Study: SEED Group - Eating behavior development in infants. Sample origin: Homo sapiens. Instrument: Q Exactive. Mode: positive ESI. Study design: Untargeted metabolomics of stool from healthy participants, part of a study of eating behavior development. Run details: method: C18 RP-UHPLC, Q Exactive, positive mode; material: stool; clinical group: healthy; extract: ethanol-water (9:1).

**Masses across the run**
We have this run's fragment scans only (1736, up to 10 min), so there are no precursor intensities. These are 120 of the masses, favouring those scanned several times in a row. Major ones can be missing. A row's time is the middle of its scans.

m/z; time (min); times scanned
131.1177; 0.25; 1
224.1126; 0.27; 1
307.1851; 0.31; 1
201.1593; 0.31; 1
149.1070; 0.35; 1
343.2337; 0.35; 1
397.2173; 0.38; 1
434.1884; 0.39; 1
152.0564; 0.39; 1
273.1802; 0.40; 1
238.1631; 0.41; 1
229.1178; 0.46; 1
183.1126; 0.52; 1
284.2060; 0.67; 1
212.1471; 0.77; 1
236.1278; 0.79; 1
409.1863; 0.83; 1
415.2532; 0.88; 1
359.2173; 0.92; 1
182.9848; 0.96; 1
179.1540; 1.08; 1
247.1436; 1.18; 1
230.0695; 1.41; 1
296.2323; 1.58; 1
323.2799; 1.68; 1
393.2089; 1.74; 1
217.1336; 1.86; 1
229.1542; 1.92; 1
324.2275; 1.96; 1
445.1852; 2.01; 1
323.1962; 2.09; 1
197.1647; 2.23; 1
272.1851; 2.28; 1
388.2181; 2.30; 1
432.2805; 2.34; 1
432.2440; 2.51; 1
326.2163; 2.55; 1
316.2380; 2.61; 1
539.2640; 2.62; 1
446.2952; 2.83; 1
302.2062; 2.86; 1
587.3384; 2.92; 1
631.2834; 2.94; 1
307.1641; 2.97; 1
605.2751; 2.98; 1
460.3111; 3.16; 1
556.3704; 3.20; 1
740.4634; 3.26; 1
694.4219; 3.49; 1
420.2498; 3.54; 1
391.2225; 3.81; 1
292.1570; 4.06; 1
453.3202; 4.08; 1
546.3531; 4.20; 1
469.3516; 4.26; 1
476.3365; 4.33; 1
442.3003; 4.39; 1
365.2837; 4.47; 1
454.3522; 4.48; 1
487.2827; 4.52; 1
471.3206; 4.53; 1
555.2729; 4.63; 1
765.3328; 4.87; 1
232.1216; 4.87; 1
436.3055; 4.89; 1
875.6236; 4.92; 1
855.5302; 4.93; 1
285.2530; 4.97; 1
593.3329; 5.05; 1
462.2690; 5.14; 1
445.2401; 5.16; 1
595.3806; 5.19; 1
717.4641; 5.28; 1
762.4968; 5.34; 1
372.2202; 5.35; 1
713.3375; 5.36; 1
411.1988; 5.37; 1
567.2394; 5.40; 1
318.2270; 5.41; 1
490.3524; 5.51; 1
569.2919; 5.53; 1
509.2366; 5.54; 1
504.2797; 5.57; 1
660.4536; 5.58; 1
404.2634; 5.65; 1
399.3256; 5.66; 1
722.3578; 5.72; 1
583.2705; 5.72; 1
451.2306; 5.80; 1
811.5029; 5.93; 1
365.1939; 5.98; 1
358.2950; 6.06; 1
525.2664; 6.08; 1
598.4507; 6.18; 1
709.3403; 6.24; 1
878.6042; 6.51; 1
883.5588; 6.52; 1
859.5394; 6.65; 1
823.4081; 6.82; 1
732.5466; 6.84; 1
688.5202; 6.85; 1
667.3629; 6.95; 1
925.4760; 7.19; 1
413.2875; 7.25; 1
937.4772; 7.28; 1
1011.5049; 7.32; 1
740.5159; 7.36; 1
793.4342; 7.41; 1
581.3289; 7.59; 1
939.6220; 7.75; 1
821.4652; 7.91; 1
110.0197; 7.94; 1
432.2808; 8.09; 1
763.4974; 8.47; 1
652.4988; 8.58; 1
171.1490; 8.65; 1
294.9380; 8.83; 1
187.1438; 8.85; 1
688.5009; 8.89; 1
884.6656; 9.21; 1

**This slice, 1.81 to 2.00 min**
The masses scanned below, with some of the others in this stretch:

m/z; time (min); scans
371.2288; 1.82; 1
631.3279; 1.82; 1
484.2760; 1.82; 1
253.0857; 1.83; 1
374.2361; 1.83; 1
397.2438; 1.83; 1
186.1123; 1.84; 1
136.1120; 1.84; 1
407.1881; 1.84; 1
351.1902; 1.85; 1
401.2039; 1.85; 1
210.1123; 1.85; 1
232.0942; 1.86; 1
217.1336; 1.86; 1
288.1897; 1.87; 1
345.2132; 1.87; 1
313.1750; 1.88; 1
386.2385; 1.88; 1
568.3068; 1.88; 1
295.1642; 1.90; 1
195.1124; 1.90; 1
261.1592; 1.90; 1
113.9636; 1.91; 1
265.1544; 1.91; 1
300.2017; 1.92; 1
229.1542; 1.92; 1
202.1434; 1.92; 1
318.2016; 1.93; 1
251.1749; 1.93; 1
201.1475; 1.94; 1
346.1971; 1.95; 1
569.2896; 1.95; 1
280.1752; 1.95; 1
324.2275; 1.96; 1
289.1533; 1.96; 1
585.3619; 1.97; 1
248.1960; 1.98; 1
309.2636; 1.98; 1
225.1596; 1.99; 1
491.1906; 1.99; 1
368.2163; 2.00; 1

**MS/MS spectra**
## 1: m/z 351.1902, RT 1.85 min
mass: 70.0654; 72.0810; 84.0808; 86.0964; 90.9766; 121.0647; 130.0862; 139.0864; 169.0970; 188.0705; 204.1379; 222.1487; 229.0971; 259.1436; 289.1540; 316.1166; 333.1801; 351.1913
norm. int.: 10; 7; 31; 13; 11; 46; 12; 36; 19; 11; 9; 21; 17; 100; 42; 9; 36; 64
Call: Ion formula probably C18H27N2O5+.
Annotated peaks:
- 351.1913 = C18H27N2O5+ (precursor)
- 333.1801 = C18H25N2O4+ (H2O lost)
- 289.1540 = C16H21N2O3+ (C2H6O2 lost)
- 259.1436 = C15H19N2O2+ (C3H8O3 lost)
- 222.1487 = C13H20NO2+
- 204.1379 = C13H18NO+
- 188.0705 = C11H10NO2+
- 169.0970 = C8H13N2O2+
- 139.0864 = C7H11N2O+
- 130.0862 = C6H12NO2+
- 121.0647 = C8H9O+
- 86.0964 = C5H12N+
- 84.0808 = C5H10N+
- 72.0810 = C4H10N+
- 70.0654 = C4H8N+

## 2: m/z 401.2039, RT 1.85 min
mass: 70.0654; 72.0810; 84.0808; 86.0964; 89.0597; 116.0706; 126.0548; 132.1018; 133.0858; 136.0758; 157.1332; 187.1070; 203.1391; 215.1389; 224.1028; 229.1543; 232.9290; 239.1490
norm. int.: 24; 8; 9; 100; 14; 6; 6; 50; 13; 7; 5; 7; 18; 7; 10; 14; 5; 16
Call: Ion formula probably C17H29N4O7+.
Annotated peaks:
- 239.1490 = C10H23O6+
- 229.1543 = C11H21N2O3+
- 224.1028 = C10H14N3O3+
- 215.1389 = C10H19N2O3+
- 203.1391 = C9H19N2O3+
- 187.1070 = C8H15N2O3+
- 157.1332 = C8H17N2O+
- 136.0758 = C8H10NO+
- 132.1018 = C6H14NO2+
- 126.0548 = C6H8NO2+
- 116.0706 = C5H10NO2+
- 89.0597 = C4H9O2+
- 86.0964 = C5H12N+
- 84.0808 = C5H10N+
- 72.0810 = C4H10N+
- 70.0654 = C4H8N+

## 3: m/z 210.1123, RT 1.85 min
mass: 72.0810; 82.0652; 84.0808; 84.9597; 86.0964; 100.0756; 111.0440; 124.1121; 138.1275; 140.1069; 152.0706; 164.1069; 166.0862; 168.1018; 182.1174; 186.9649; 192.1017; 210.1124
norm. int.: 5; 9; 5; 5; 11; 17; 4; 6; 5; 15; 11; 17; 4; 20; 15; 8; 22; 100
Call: Composition C11H16NO3+; not identified further.
Annotated peaks:
- 210.1124 = C11H16NO3+ (precursor)
- 192.1017 = C11H14NO2+ (H2O lost)
- 182.1174 = C10H16NO2+ (CO lost)
- 168.1018 = C9H14NO2+ (C2H2O lost)
- 166.0862 = C9H12NO2+ (C2H4O lost)
- 164.1069 = C10H14NO+ (CH2O2 lost)
- 152.0706 = C8H10NO2+ (C3H6O lost)
- 140.1069 = C8H14NO+ (C3H2O2 lost)
- 138.1275 = C9H16N+ (C2O3 lost)
- 124.1121 = C8H14N+ (C3H2O3 lost)
- 111.0440 = C6H7O2+ (C5H9NO lost)
- 100.0756 = C5H10NO+
- 86.0964 = C5H12N+
- 84.0808 = C5H10N+
- 82.0652 = C5H8N+
- 72.0810 = C4H10N+

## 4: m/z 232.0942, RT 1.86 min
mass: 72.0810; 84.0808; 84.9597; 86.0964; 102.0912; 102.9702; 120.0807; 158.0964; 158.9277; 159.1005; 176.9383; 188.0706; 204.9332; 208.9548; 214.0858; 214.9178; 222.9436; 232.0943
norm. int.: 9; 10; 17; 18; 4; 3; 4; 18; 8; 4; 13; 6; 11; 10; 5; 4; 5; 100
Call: Composition C11H15NNaO3+; not identified further. Another ion of the same compound would help confirm this.

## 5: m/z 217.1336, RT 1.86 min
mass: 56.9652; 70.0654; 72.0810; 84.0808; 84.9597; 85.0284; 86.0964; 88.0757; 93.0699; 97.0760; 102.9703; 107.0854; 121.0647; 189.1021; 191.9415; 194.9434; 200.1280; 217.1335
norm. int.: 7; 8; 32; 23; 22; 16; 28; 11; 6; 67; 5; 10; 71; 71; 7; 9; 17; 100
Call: Ion formula probably C13H17N2O+. This scan alone may not settle the call.
Annotated peaks:
- 217.1335 = C13H17N2O+ (precursor)
- 189.1021 = C11H13N2O+ (C2H4 lost)
- 121.0647 = C8H9O+ (C5H8N2 lost)
- 107.0854 = C8H11+
- 97.0760 = C5H9N2+
- 93.0699 = C7H9+
- 88.0757 = C4H10NO+
- 86.0964 = C5H12N+
- 84.0808 = C5H10N+
- 72.0810 = C4H10N+
- 70.0654 = C4H8N+

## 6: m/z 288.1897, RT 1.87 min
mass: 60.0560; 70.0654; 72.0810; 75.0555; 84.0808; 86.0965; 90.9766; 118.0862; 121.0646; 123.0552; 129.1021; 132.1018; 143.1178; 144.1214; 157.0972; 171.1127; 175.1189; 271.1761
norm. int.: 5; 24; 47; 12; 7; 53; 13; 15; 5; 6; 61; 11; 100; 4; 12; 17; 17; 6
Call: By mass alone: 171.1127 C8H15N2O2+, 132.1018 C6H14NO2+, 129.1021 C6H13N2O+, 118.0862 C5H12NO2+, 86.0965 C5H12N+, 84.0808 C5H10N+, 75.0555 C2H7N2O+, 72.0810 C4H10N+, 70.0654 C4H8N+. Commonly read as 86.0965 (leucine or isoleucine immonium), 70.0654 (proline immonium), though other structures fit. No formula scored well. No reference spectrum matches.

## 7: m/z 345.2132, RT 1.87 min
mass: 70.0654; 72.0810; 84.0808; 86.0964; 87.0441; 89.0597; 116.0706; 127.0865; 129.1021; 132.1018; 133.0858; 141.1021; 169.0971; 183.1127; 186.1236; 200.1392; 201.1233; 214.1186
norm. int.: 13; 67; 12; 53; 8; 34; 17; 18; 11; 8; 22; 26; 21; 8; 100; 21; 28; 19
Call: C15H29N4O5+; most likely C15H28N4O5 as [M+H]+. No structure assigned.
Annotated peaks:
- 214.1186 = C9H16N3O3+
- 201.1233 = C9H17N2O3+
- 200.1392 = C9H18N3O2+
- 186.1236 = C8H16N3O2+
- 183.1127 = C9H15N2O2+
- 169.0971 = C8H13N2O2+
- 141.1021 = C7H13N2O+
- 132.1018 = C6H14NO2+
- 129.1021 = C6H13N2O+
- 127.0865 = C6H11N2O+
- 116.0706 = C5H10NO2+
- 89.0597 = C4H9O2+
- 87.0441 = C4H7O2+
- 86.0964 = C5H12N+
- 84.0808 = C5H10N+
- 72.0810 = C4H10N+
- 70.0654 = C4H8N+

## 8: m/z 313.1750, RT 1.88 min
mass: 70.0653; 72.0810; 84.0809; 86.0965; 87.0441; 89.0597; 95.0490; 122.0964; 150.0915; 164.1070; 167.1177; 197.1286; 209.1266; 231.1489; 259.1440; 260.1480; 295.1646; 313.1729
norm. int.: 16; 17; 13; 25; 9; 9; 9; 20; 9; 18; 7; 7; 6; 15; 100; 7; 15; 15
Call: Ion formula probably C15H25N2O5+.
Annotated peaks:
- 313.1729 = C15H25N2O5+ (precursor)
- 295.1646 = C15H23N2O4+ (H2O lost)
- 259.1440 = C15H19N2O2+ (3 H2O lost)
- 231.1489 = C14H19N2O+
- 197.1286 = C10H17N2O2+
- 167.1177 = C9H15N2O+
- 164.1070 = C10H14NO+
- 150.0915 = C9H12NO+
- 122.0964 = C8H12N+
- 95.0490 = C6H7O+
- 89.0597 = C4H9O2+
- 87.0441 = C4H7O2+
- 86.0965 = C5H12N+
- 84.0809 = C5H10N+
- 72.0810 = C4H10N+
- 70.0653 = C4H8N+

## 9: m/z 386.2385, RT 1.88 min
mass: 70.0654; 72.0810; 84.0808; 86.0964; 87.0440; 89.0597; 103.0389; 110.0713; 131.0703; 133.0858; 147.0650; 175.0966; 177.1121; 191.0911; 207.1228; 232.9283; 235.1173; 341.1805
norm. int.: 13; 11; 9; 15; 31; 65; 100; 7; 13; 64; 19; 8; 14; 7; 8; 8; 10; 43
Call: C16H36NO9+; most likely C16H32O9 as [M+NH4]+. No structure assigned.
Possible structures for C16H32O9 [M+NH4]+ (probability):
- 0.14 CCOC(=O)COCCOCCOCCOCCOCCOCCO
- 0.86 other
Annotated peaks:
- 341.1805 = C14H29O9+ (C2H7N lost)
- 207.1228 = C9H19O5+
- 191.0911 = C8H15O5+
- 177.1121 = C8H17O4+
- 175.0966 = C8H15O4+
- 147.0650 = C6H11O4+
- 131.0703 = C6H11O3+
- 103.0389 = C4H7O3+
- 89.0597 = C4H9O2+
- 87.0440 = C4H7O2+

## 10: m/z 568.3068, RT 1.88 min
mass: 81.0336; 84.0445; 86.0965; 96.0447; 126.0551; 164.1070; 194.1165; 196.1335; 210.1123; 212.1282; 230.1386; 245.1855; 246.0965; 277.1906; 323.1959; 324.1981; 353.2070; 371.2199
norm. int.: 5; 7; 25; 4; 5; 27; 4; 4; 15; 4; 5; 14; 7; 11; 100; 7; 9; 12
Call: Ion formula probably C24H46N3O12+. Another ion of the same compound would help confirm this.
Annotated peaks:
- 371.2199 = C21H29N3O3+•
- 277.1906 = C16H25N2O2+
- 246.0965 = C10H16NO6+
- 245.1855 = C12H25N2O3+
- 230.1386 = C11H20NO4+
- 212.1282 = C11H18NO3+
- 210.1123 = C11H16NO3+
- 194.1165 = C11H16NO2+
- 164.1070 = C10H14NO+
- 126.0551 = C6H8NO2+
- 96.0447 = C5H6NO+
- 86.0965 = C5H12N+
- 84.0445 = C4H6NO+
- 81.0336 = C5H5O+

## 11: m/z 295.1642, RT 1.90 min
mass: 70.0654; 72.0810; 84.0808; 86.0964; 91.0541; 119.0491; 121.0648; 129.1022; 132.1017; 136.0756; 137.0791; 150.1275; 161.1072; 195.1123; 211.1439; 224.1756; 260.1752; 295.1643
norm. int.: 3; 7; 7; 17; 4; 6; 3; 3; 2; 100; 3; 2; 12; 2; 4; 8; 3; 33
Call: Composition C15H23N2O4+; not identified further.
Annotated peaks:
- 295.1643 = C15H23N2O4+ (precursor)
- 161.1072 = C10H13N2+
- 136.0756 = C8H10NO+
- 119.0491 = C8H7O+
- 86.0964 = C5H12N+
- 84.0808 = C5H10N+
- 72.0810 = C4H10N+

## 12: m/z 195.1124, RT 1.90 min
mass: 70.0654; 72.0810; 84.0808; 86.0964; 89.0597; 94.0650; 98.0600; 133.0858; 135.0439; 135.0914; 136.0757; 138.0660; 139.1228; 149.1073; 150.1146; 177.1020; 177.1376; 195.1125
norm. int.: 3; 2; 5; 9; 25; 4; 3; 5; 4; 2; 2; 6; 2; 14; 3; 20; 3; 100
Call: C10H15N2O2+; most likely C10H14N2O2 as [M+H]+. No structure assigned.
Annotated peaks:
- 195.1125 = C10H15N2O2+ (precursor)
- 177.1020 = C10H13N2O+ (H2O lost)
- 150.1146 = C9H14N2+•
- 149.1073 = C9H13N2+ (CH2O2 lost)
- 139.1228 = C8H15N2+ (C2O2 lost)
- 136.0757 = C8H10NO+ (C2H5NO lost)
- 135.0914 = C8H11N2+ (C2H4O2 lost)
- 135.0439 = C8H7O2+ (C2H8N2 lost)
- 98.0600 = C5H8NO+ (C5H7NO lost)
- 94.0650 = C6H8N+
- 86.0964 = C5H12N+
- 84.0808 = C5H10N+
- 72.0810 = C4H10N+
- 70.0654 = C4H8N+

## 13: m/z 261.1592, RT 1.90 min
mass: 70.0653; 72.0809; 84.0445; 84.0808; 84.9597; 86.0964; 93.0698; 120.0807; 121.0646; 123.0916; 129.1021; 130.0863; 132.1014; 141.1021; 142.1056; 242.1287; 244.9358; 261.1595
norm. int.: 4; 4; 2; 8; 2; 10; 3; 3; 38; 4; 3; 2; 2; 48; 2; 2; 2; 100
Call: C15H21N2O2+; most likely C15H20N2O2 as [M+H]+. No structure assigned.
Annotated peaks:
- 261.1595 = C15H21N2O2+ (precursor)
- 141.1021 = C7H13N2O+
- 129.1021 = C6H13N2O+
- 123.0916 = C7H11N2+
- 121.0646 = C8H9O+
- 120.0807 = C8H10N+
- 93.0698 = C7H9+
- 86.0964 = C5H12N+
- 84.0808 = C5H10N+
- 72.0809 = C4H10N+
- 70.0653 = C4H8N+

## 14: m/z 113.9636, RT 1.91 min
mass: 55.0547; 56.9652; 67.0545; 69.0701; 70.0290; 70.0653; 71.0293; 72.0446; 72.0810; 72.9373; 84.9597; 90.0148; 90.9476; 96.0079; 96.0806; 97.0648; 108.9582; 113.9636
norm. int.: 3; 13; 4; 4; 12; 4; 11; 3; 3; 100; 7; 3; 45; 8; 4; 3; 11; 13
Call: Probably not a sample metabolite as such: iron adduct ion, FeC2H4NO+.

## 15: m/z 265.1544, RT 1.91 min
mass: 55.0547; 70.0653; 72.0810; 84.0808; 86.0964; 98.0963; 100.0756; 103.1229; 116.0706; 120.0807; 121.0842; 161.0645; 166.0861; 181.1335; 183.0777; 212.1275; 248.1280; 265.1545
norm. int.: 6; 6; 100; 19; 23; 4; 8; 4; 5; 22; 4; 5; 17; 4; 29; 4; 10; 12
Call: C14H21N2O3+; most likely C14H20N2O3 as [M+H]+. No structure assigned.
Annotated peaks:
- 265.1545 = C14H21N2O3+ (precursor)
- 248.1280 = C14H18NO3+ (NH3 lost)
- 181.1335 = C10H17N2O+ (C4H4O2 lost)
- 166.0861 = C9H12NO2+ (C5H9NO lost)
- 120.0807 = C8H10N+
- 116.0706 = C5H10NO2+
- 100.0756 = C5H10NO+
- 98.0963 = C6H12N+
- 86.0964 = C5H12N+
- 84.0808 = C5H10N+
- 72.0810 = C4H10N+
- 70.0653 = C4H8N+
- 55.0547 = C4H7+

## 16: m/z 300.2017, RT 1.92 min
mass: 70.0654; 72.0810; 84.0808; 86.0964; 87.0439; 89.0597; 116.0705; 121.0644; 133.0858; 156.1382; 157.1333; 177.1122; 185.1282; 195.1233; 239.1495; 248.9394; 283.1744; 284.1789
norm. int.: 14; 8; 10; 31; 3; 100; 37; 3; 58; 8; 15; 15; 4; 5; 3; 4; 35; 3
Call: Composition C12H30NO7+; not identified further.
Annotated peaks:
- 283.1744 = C12H27O7+ (NH3 lost)
- 195.1233 = C8H19O5+
- 156.1382 = C9H18NO+
- 89.0597 = C4H9O2+

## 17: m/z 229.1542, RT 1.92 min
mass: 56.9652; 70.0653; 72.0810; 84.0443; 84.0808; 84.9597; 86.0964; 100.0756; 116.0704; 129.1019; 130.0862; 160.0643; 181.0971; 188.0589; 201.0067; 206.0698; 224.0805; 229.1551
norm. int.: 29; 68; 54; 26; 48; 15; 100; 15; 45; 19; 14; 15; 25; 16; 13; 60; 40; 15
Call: C11H21N2O3+; most likely C11H20N2O3 as [M+H]+. No structure assigned.
Annotated peaks:
- 229.1551 = C11H21N2O3+ (precursor)
- 181.0971 = C9H13N2O2+
- 130.0862 = C6H12NO2+ (C5H9NO lost)
- 129.1019 = C6H13N2O+
- 116.0704 = C5H10NO2+
- 100.0756 = C5H10NO+
- 86.0964 = C5H12N+
- 84.0808 = C5H10N+
- 84.0443 = C4H6NO+
- 72.0810 = C4H10N+
- 70.0653 = C4H8N+

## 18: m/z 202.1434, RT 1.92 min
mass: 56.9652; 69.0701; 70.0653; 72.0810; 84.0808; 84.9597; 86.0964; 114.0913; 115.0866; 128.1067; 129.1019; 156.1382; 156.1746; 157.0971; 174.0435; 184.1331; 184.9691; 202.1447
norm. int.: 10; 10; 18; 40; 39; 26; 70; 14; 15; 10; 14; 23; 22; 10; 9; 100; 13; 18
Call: C10H20NO3+; most likely C10H19NO3 as [M+H]+. No structure assigned.
Annotated peaks:
- 202.1447 = C10H20NO3+ (precursor)
- 184.1331 = C10H18NO2+ (H2O lost)
- 156.1382 = C9H18NO+ (CH2O2 lost)
- 128.1067 = C7H14NO+ (C3H6O2 lost)
- 114.0913 = C6H12NO+ (C4H8O2 lost)
- 86.0964 = C5H12N+
- 84.0808 = C5H10N+
- 72.0810 = C4H10N+
- 70.0653 = C4H8N+
- 69.0701 = C5H9+

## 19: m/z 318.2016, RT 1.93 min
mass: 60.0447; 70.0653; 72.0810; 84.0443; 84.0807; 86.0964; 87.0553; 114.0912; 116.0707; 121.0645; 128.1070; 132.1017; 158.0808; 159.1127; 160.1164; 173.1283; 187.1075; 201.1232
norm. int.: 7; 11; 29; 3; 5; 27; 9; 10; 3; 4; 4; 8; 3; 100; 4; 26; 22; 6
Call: C14H28N3O5+; most likely C14H27N3O5 as [M+H]+. No structure assigned.
Possible structures for C14H27N3O5 [M+H]+ (probability):
- 0.20 Ser-Val-Ile, CCC(C)C(NC(=O)C(NC(=O)C(N)CO)C(C)C)C(=O)O
- 0.15 Ser-Val-Leu, CC(C)CC(NC(=O)C(NC(=O)C(N)CO)C(C)C)C(=O)O
- 0.07 Ser-Leu-Val, CC(C)CC(NC(=O)C(N)CO)C(=O)NC(C(=O)O)C(C)C
- 0.58 other
Annotated peaks:
- 201.1232 = C9H17N2O3+
- 187.1075 = C8H15N2O3+
- 173.1283 = C8H17N2O2+
- 159.1127 = C7H15N2O2+
- 132.1017 = C6H14NO2+
- 128.1070 = C7H14NO+
- 114.0912 = C6H12NO+
- 87.0553 = C3H7N2O+
- 86.0964 = C5H12N+
- 84.0807 = C5H10N+
- 72.0810 = C4H10N+
- 70.0653 = C4H8N+
- 60.0447 = C2H6NO+

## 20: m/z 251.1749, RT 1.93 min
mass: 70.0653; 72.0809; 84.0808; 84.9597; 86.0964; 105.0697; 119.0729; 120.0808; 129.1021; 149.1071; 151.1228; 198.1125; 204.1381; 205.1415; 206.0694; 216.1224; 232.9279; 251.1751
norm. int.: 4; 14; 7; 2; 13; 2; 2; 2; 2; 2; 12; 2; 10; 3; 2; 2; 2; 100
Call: Composition C14H23N2O2+; not identified further.
Annotated peaks:
- 251.1751 = C14H23N2O2+ (precursor)
- 204.1381 = C13H18NO+ (CH5NO lost)
- 151.1228 = C9H15N2+
- 149.1071 = C9H13N2+
- 129.1021 = C6H13N2O+
- 120.0808 = C8H10N+
- 119.0729 = C8H9N+•
- 105.0697 = C8H9+
- 86.0964 = C5H12N+
- 84.0808 = C5H10N+
- 72.0809 = C4H10N+
- 70.0653 = C4H8N+

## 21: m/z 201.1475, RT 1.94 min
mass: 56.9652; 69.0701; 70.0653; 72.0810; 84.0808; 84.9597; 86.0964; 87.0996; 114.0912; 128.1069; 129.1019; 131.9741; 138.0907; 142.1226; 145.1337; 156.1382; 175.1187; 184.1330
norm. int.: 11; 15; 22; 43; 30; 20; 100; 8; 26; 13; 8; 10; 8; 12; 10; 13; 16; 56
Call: By mass alone: 156.1382 C9H18NO+, 145.1337 C7H17N2O+, 142.1226 C8H16NO+, 129.1019 C6H13N2O+, 128.1069 C7H14NO+, 69.0701 C5H9+. No formula scored well. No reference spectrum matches.

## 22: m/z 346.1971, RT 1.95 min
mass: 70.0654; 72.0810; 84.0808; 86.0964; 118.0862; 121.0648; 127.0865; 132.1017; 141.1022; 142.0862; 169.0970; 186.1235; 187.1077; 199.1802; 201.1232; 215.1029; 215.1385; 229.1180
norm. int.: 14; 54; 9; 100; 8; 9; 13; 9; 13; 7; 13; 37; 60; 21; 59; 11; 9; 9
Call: Tentatively Asp-Leu-Val, CC(C)CC(NC(=O)C(N)CC(=O)O)C(=O)NC(C(=O)O)C(C)C or a related isomer (C15H27N3O6, [M+H]+).
Possible structures for C15H27N3O6 [M+H]+ (probability):
- 0.08 Asp-Leu-Val, CC(C)CC(NC(=O)C(N)CC(=O)O)C(=O)NC(C(=O)O)C(C)C
- 0.07 Asp-Ile-Val, CCC(C)C(NC(=O)C(N)CC(=O)O)C(=O)NC(C(=O)O)C(C)C
- 0.85 other
Annotated peaks:
- 229.1180 = C10H17N2O4+
- 215.1385 = C10H19N2O3+
- 215.1029 = C9H15N2O4+
- 201.1232 = C9H17N2O3+
- 199.1802 = C11H23N2O+
- 187.1077 = C8H15N2O3+
- 186.1235 = C8H16N3O2+
- 169.0970 = C8H13N2O2+
- 142.0862 = C7H12NO2+
- 141.1022 = C7H13N2O+
- 132.1017 = C6H14NO2+
- 127.0865 = C6H11N2O+
- 121.0648 = C8H9O+
- 118.0862 = C5H12NO2+
- 86.0964 = C5H12N+
- 84.0808 = C5H10N+
- 72.0810 = C4H10N+
- 70.0654 = C4H8N+

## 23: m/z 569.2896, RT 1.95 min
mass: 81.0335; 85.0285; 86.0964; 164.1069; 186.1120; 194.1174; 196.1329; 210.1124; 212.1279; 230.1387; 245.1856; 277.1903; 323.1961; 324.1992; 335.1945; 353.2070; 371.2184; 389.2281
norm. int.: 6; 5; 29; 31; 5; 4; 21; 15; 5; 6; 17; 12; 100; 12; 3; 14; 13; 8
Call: Mass differences fit C12H20O10 to 245.1856. By mass alone: 164.1069 C10H14NO+, 86.0964 C5H12N+, 81.0335 C5H5O+. Commonly read as 86.0964 (leucine or isoleucine immonium), though other structures fit. Ranked ion formulas (unconfirmed): C28H45N2O8S+, score 0.08. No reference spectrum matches.

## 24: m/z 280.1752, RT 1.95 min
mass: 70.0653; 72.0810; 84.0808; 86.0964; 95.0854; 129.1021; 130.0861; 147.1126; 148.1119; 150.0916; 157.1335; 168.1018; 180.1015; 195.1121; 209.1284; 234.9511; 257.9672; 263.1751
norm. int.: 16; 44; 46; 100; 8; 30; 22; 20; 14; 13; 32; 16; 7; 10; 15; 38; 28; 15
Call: Ion formula probably C12H26NO6+.
Annotated peaks:
- 180.1015 = C10H14NO2+
- 168.1018 = C9H14NO2+
- 150.0916 = C9H12NO+
- 148.1119 = C10H14N+
- 130.0861 = C6H12NO2+
- 95.0854 = C7H11+
- 86.0964 = C5H12N+
- 84.0808 = C5H10N+
- 72.0810 = C4H10N+
- 70.0653 = C4H8N+

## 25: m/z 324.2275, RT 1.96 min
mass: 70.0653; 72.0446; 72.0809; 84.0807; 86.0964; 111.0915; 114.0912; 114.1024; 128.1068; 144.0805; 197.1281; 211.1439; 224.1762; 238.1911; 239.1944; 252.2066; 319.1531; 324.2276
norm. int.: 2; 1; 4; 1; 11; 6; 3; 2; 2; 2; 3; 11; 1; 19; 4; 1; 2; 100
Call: Ion formula probably C17H30N3O3+.
Annotated peaks:
- 324.2276 = C17H30N3O3+ (precursor)
- 252.2066 = C14H26N3O+ (C3H4O2 lost)
- 238.1911 = C13H24N3O+ (C4H6O2 lost)
- 224.1762 = C12H22N3O+
- 211.1439 = C11H19N2O2+
- 197.1281 = C10H17N2O2+
- 144.0805 = C10H10N+
- 128.1068 = C7H14NO+
- 114.1024 = C5H12N3+
- 114.0912 = C6H12NO+
- 111.0915 = C6H11N2+
- 86.0964 = C5H12N+
- 84.0807 = C5H10N+
- 72.0809 = C4H10N+
- 72.0446 = C3H6NO+
- 70.0653 = C4H8N+

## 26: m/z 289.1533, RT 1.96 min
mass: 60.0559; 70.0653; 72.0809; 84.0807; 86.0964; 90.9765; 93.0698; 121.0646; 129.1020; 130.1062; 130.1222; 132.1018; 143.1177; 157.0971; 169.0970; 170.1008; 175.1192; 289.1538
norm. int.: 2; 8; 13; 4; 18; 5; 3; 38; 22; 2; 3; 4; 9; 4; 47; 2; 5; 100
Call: By mass alone: 169.0970 C8H13N2O2+, 157.0971 C7H13N2O2+, 143.1177 C7H15N2O+, 132.1018 C6H14NO2+, 130.1222 C7H16NO+, 129.1020 C6H13N2O+, 121.0646 C8H9O+, 93.0698 C7H9+, 86.0964 C5H12N+, 84.0807 C5H10N+, 72.0809 C4H10N+, 70.0653 C4H8N+. Commonly read as 86.0964 (leucine or isoleucine immonium), 70.0653 (proline immonium), though other structures fit. Ranked ion formulas (unconfirmed): C16H21N2O3+, score 0.13. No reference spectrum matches.

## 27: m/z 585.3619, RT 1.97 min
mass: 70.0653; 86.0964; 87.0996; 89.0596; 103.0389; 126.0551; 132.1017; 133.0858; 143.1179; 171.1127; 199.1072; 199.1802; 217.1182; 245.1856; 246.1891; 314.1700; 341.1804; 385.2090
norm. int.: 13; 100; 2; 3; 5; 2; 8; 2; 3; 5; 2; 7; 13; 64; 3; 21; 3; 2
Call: By mass alone: 132.1017 C6H14NO2+, 86.0964 C5H12N+, 70.0653 C4H8N+. Commonly read as 86.0964 (leucine or isoleucine immonium), though other structures fit. No formula scored well. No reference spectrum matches.

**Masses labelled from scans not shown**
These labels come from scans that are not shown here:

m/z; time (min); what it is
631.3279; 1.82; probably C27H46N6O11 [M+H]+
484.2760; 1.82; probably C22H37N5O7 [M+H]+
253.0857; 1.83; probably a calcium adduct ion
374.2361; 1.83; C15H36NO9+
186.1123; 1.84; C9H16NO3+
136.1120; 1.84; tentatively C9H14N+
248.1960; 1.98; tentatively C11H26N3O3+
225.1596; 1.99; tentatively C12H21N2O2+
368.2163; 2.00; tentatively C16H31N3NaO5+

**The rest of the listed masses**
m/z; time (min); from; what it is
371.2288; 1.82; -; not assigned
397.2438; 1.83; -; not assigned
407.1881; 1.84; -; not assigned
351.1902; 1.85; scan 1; tentatively C18H27N2O5+
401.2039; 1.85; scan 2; tentatively C17H29N4O7+
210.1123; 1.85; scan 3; C11H16NO3+
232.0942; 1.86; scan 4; probably C11H15NNaO3+
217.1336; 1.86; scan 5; tentatively C13H17N2O+
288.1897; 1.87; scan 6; not assigned
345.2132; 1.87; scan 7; probably C15H28N4O5 [M+H]+
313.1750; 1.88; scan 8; tentatively C15H25N2O5+
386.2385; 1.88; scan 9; probably C16H32O9 [M+NH4]+
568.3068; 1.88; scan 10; tentatively C24H46N3O12+
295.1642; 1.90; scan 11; C15H23N2O4+
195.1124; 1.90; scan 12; probably C10H14N2O2 [M+H]+
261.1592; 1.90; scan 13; probably C15H20N2O2 [M+H]+
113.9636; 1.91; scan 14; probably an iron adduct ion
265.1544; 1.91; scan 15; probably C14H20N2O3 [M+H]+
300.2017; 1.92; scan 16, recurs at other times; C12H30NO7+ (perhaps background, or a peak's tail)
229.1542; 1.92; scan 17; probably C11H20N2O3 [M+H]+
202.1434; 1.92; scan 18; probably C10H19NO3 [M+H]+
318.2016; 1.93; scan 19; probably C14H27N3O5 [M+H]+
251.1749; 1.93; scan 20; C14H23N2O2+
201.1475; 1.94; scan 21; not assigned
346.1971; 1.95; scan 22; tentatively Asp-Leu-Val or an isomer, C15H27N3O6 [M+H]+
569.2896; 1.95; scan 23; not assigned
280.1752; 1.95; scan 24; tentatively C12H26NO6+
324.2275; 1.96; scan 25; tentatively C17H30N3O3+
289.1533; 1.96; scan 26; not assigned
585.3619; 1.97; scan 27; not assigned
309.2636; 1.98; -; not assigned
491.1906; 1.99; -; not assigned